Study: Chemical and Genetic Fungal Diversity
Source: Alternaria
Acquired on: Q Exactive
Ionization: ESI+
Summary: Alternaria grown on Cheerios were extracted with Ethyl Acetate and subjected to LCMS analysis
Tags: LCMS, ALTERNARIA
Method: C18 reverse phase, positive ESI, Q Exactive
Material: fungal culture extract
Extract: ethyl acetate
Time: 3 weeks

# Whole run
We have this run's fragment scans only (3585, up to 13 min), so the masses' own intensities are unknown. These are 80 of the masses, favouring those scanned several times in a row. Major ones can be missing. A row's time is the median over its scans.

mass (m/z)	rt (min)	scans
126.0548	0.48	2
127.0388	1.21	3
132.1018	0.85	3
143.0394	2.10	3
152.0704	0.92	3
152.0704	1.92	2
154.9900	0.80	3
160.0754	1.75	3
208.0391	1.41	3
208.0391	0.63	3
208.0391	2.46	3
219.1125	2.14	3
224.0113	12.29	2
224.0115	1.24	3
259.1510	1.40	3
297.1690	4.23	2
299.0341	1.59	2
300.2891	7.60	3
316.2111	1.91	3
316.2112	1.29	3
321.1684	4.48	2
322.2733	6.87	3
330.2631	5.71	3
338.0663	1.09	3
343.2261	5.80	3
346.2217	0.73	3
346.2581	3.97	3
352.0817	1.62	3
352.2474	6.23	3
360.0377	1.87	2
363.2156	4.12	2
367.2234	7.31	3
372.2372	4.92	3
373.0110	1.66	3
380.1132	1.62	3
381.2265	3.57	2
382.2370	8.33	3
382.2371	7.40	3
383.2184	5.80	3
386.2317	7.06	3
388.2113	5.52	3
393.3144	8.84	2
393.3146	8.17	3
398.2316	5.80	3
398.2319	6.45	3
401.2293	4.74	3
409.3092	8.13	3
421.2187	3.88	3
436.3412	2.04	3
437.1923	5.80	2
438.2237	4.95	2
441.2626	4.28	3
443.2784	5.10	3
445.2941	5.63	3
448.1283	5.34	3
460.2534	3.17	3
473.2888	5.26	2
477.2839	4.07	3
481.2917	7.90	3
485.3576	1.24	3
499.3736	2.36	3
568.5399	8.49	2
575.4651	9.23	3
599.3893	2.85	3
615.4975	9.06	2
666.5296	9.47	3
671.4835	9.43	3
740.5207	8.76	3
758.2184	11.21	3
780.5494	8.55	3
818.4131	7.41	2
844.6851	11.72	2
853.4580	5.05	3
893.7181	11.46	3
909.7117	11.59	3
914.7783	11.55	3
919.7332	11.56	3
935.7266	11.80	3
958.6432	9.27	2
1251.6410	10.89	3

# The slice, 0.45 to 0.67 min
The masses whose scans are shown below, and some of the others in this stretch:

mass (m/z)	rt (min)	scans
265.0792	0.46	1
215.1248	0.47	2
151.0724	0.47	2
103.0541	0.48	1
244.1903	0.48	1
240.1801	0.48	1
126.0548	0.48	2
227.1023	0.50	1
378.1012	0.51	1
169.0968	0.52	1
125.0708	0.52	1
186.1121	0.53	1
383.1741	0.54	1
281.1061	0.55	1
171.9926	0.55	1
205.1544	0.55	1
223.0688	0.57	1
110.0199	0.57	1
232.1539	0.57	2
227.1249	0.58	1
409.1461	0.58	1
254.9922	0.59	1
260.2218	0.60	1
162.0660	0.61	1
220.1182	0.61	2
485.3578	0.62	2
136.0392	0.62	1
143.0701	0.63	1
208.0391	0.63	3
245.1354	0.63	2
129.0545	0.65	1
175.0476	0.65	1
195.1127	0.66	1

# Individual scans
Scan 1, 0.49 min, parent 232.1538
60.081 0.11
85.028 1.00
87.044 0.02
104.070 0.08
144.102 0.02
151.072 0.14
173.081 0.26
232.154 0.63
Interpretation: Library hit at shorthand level: CAR 4:0 | C11H21NO4 | [M+H]+.
Annotated peaks: m/z 60.081 C3H10N+; m/z 85.028 C4H5O2+; m/z 144.102 C7H14NO2+ (loss of C4H8O2); m/z 173.081 C8H13O4+ (loss of C3H9N); m/z 232.154 C11H22NO4+ (precursor)

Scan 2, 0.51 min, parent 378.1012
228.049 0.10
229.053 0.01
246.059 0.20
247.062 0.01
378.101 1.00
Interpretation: Best ion formula, uncertain: C13H17N5NaO7+.
Annotated peaks: m/z 228.049 C8H7N5NaO2+; m/z 246.059 C8H9N5NaO3+; m/z 378.101 C13H17N5NaO7+ (precursor)

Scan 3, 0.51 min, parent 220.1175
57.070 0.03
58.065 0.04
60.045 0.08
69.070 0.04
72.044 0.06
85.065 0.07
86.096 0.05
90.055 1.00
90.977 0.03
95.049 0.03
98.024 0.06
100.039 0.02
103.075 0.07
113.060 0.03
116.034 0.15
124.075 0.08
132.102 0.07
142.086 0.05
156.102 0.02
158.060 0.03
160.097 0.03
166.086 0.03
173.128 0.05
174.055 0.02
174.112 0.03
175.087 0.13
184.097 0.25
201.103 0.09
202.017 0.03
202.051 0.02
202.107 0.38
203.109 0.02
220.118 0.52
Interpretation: Neutral formula C9H17NO5 ([M+H]+); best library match pantothenic acid, SMILES CC(C)(CO)C(O)C(=O)NCCC(=O)O.
Annotated peaks: m/z 57.070 C4H9+; m/z 69.070 C5H9+; m/z 72.044 C3H6NO+; m/z 85.065 C5H9O+; m/z 86.096 C5H12N+; m/z 90.055 C3H8NO2+; m/z 95.049 C6H7O+; m/z 98.024 C4H4NO2+; m/z 100.039 C4H6NO2+; m/z 103.075 C5H11O2+ from *C(O)C(C)(C)CO; m/z 113.060 C6H9O2+; m/z 116.034 C4H6NO3+ from *C(=O)NCCC(=O)O; m/z 124.075 C7H10NO+; m/z 142.086 C7H12NO2+ (loss of C2H6O3); m/z 156.102 C8H14NO2+ (loss of CH2O2 + H2O); m/z 160.097 C7H14NO3+ from *CNC(=O)C(O)C(C)(C)CO; m/z 166.086 C9H12NO2+ (loss of 3 H2O); m/z 174.112 C8H16NO3+ (loss of CH2O2); m/z 184.097 C9H14NO3+ (loss of 2 H2O); m/z 202.107 C9H16NO4+ (loss of H2O); m/z 220.118 C9H18NO5+ (precursor)

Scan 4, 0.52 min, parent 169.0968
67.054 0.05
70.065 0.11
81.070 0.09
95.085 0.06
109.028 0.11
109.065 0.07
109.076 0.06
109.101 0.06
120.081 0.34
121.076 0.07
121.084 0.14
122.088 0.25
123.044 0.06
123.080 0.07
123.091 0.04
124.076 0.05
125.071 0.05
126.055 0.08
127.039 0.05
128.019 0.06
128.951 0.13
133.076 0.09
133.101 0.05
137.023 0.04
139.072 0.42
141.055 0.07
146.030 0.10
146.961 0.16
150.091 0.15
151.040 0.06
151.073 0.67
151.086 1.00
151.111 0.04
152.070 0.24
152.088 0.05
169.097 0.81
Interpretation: The ion is C8H13N2O2+.

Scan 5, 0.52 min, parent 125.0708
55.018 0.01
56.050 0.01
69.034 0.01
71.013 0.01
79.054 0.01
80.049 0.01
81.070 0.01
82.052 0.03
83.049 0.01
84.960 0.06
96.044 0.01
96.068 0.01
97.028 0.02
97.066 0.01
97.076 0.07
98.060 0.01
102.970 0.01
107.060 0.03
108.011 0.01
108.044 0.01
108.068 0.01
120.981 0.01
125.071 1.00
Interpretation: C6H9N2O+; most likely C6H8N2O as [M+H]+. No structure assigned.
Annotated peaks: m/z 55.018 C3H3O+ (loss of C3H6N2); m/z 56.050 C3H6N+ (loss of C3H3NO); m/z 69.034 C4H5O+ (loss of C2H4N2); m/z 80.049 C5H6N+ (loss of CH3NO); m/z 83.049 C5H7O+ (loss of CH2N2); m/z 96.044 C5H6NO+ (loss of CH3N); m/z 97.076 C5H9N2+ (loss of CO); m/z 98.060 C5H8NO+ (loss of HCN); m/z 107.060 C6H7N2+ (loss of H2O); m/z 108.044 C6H6NO+ (loss of NH3); m/z 108.068 C6H8N2+•; m/z 125.071 C6H9N2O+ (precursor)

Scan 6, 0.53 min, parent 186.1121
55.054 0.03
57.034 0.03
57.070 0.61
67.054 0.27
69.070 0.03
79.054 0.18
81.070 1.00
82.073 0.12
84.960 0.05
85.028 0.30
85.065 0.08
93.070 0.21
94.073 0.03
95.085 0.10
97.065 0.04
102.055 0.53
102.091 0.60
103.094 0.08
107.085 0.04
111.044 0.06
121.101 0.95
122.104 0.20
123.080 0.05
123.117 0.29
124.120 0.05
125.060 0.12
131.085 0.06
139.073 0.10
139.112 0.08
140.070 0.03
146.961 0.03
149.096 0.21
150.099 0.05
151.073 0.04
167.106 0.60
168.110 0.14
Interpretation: C9H16NO3+; most likely C9H15NO3 as [M+H]+. No structure assigned. A better scan would help confirm this.
Annotated peaks: m/z 57.070 C4H9+; m/z 67.054 C5H7+; m/z 79.054 C6H7+; m/z 81.070 C6H9+; m/z 85.028 C4H5O2+; m/z 85.065 C5H9O+; m/z 93.070 C7H9+ (loss of C2H7NO3); m/z 95.085 C7H11+ (loss of C2H5NO3); m/z 97.065 C6H9O+ (loss of C3H7NO2); m/z 102.055 C4H8NO2+ (loss of C5H8O); m/z 102.091 C5H12NO+ (loss of C4H4O2); m/z 107.085 C8H11+ (loss of CH5NO3); m/z 111.044 C6H7O2+ (loss of C3H9NO); m/z 123.080 C8H11O+ (loss of CH5NO2); m/z 125.060 C7H9O2+ (loss of C2H7NO)
Structure candidates for C9H15NO3 [M+H]+, most likely first: CC(=O)CC(=O)NC(=O)CC(C)C (in silico) (0.06); 2-methyl-N-(3-oxobutanoyl)butanamide, CCC(C)C(=O)NC(=O)CC(C)=O (0.05); N-(3-oxobutanoyl)pentanamide, CCCCC(=O)NC(=O)CC(C)=O (0.04); not listed (0.85)

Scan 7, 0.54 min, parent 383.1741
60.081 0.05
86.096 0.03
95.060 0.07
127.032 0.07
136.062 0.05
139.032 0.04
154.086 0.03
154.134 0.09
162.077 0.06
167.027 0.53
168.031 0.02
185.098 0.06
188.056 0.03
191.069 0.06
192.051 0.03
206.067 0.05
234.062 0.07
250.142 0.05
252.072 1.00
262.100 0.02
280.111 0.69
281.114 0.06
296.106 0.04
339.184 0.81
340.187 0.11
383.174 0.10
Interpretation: Precursor loses CO2 to 339.184. Fragments with one fitting formula: 162.077 C7H8N5+, 154.134 C8H16N3+, 136.062 C5H6N5+, 95.060 C5H7N2+.

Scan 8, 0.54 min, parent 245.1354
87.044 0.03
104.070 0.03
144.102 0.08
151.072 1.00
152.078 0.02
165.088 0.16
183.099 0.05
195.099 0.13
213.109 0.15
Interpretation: Best ion formula, uncertain: C8H17N6O3+. A better scan would help confirm this.
Annotated peaks: m/z 165.088 C6H9N6+; m/z 183.099 C6H11N6O+ (loss of C2H6O2); m/z 195.099 C7H11N6O+; m/z 213.109 C7H13N6O2+ (loss of CH4O)
Structure candidates for C8H16N6O3 [M+H]+, most likely first: COCNc1nc(NCO)nc(NCOC)n1 (0.25); COCN(COC)c1nc(N)nc(NCO)n1 (0.11); not listed (0.64)

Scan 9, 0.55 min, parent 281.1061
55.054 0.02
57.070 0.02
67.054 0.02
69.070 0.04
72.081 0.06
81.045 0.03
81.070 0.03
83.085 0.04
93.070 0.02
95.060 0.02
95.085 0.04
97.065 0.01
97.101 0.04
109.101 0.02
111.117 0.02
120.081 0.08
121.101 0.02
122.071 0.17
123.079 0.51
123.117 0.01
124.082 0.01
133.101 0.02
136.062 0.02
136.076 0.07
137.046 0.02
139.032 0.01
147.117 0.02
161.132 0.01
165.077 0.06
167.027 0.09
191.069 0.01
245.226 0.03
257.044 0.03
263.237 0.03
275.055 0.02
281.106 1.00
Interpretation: Best ion formula, uncertain: C12H17N4O2S+.
Annotated peaks: m/z 55.054 C4H7+; m/z 69.070 C5H9+; m/z 72.081 C4H10N+; m/z 81.045 C4H5N2+; m/z 81.070 C6H9+; m/z 83.085 C6H11+; m/z 95.085 C7H11+; m/z 97.101 C7H13+; m/z 109.101 C8H13+; m/z 111.117 C8H15+; m/z 120.081 C8H10N+; m/z 122.071 C6H8N3+; m/z 123.079 C6H9N3+•; m/z 136.076 C8H10NO+; m/z 165.077 C7H9N4O+; m/z 167.027 C7H7N2OS+; m/z 281.106 C12H17N4O2S+ (precursor)
Structure candidates for C12H16N4O2S [M+H]+, most likely first: Cc1ncc(Cn2c(C)c(CCO)sc2=O)c(N)n1 (0.43); not listed (0.57)

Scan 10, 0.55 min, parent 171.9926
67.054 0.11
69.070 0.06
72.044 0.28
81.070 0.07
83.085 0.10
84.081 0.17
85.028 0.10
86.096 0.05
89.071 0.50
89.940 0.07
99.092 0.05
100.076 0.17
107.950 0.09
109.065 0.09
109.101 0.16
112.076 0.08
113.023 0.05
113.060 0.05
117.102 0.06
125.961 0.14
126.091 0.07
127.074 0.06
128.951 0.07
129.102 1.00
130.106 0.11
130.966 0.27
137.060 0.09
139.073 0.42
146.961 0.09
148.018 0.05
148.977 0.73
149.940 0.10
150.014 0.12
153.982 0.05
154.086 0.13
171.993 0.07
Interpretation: Likely iron adduct ion: FeC4H8N2O2+.

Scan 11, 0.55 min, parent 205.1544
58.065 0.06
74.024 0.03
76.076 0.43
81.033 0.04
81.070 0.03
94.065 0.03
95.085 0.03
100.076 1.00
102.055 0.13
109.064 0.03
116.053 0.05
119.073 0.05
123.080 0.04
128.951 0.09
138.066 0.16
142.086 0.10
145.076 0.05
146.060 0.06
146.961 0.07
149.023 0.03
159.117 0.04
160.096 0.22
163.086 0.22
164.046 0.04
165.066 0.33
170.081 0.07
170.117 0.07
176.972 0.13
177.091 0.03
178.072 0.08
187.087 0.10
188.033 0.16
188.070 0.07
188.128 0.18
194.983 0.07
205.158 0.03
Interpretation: The ion is C9H21N2O3+.
Annotated peaks: m/z 58.065 C3H8N+; m/z 76.076 C3H10NO+; m/z 81.033 C5H5O+; m/z 100.076 C5H10NO+; m/z 102.055 C4H8NO2+; m/z 142.086 C7H12NO2+; m/z 160.096 C7H14NO3+ (loss of C2H7N); m/z 170.117 C9H16NO2+ (loss of H2O + NH3); m/z 188.128 C9H18NO3+ (loss of NH3)

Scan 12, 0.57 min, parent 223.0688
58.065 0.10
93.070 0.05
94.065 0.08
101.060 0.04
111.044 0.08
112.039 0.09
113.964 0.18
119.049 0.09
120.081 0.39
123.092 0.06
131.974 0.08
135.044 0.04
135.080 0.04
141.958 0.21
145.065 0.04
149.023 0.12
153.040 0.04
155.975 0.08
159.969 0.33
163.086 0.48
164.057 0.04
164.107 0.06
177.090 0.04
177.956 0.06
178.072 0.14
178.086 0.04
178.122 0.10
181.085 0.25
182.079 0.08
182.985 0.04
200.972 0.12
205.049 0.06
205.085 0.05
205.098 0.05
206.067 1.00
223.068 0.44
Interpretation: The ion is C8H12N2NaO4+. Another ion of the same compound would help confirm this.

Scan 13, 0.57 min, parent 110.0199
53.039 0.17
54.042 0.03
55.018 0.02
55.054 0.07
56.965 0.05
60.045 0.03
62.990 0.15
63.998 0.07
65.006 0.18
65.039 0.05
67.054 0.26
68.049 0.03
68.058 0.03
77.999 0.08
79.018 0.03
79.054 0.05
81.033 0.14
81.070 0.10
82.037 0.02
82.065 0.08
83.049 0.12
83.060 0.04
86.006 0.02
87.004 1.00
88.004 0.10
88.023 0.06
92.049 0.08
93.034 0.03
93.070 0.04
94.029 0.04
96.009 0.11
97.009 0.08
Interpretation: No confident match or formula.

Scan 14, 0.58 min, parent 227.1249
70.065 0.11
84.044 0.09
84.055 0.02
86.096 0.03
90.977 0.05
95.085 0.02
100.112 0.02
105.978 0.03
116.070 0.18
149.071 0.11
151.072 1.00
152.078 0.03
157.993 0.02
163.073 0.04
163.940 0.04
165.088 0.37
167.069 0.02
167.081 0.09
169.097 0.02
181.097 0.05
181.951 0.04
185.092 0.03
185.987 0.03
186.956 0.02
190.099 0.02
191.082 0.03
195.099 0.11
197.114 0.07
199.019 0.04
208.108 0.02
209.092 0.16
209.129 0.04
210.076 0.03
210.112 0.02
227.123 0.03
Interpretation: Formula candidates: C8H15N6O2+ 0.25. Precursor loses CH4O to 195.099. Fragments with one fitting formula: 167.081 C8H11N2O2+, 70.065 C4H8N+.

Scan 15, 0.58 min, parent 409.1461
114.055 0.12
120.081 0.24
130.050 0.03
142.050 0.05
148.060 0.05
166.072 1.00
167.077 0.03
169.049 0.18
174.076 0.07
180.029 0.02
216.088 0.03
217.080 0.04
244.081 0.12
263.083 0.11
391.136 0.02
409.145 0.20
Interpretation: Formula candidates: C16H21N6O7+ 0.75. Top candidate: [M+H]+ of C16H20N6O7. Assuming C16H21N6O7+: fragment formulas: 244.081 C10H14NO6+, 174.076 C7H12NO4+, 169.049 C8H9O4+, 166.072 C6H8N5O+, 148.060 C5H10NO4+, 142.050 C6H8NO3+, 120.081 C8H10N+, 114.055 C5H8NO2+.

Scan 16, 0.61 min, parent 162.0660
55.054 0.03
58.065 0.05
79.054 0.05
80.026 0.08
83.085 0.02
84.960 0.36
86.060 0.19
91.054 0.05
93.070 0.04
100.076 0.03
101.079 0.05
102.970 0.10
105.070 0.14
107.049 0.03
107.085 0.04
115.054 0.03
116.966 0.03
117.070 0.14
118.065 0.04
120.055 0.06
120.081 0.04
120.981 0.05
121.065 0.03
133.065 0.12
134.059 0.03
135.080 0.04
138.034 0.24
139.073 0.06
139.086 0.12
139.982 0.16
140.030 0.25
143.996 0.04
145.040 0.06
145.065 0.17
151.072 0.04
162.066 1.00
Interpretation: Best ion formula, uncertain: C8H8N3O+.

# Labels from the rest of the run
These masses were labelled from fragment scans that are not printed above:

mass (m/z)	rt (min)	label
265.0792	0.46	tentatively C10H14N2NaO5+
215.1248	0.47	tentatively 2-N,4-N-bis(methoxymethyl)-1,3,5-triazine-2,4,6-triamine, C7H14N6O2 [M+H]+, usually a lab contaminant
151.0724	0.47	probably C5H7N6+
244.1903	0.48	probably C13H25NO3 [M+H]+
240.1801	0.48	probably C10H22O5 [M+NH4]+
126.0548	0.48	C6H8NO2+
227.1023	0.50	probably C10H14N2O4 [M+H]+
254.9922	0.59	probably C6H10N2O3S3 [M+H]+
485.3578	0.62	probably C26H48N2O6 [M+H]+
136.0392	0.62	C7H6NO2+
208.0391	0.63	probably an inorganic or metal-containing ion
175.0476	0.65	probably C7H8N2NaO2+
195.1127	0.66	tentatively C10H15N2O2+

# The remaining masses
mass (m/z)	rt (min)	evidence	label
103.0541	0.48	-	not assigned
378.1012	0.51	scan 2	tentatively C13H17N5NaO7+
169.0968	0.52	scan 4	probably C8H13N2O2+
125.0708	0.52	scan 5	probably C6H8N2O [M+H]+
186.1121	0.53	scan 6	probably C9H15NO3 [M+H]+
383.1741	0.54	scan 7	not assigned
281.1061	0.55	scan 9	tentatively C12H17N4O2S+
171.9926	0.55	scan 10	probably an iron adduct ion
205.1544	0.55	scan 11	C9H21N2O3+
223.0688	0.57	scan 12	probably C8H12N2NaO4+
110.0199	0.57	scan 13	not assigned
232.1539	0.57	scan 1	putatively CAR 4:0, C11H21NO4 [M+H]+
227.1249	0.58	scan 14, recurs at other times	not assigned (perhaps background, or a peak's tail)
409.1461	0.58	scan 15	not assigned
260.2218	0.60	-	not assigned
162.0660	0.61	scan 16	tentatively C8H8N3O+
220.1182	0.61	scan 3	putatively pantothenic acid, C9H17NO5 [M+H]+
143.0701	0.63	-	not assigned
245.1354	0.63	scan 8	tentatively C8H17N6O3+
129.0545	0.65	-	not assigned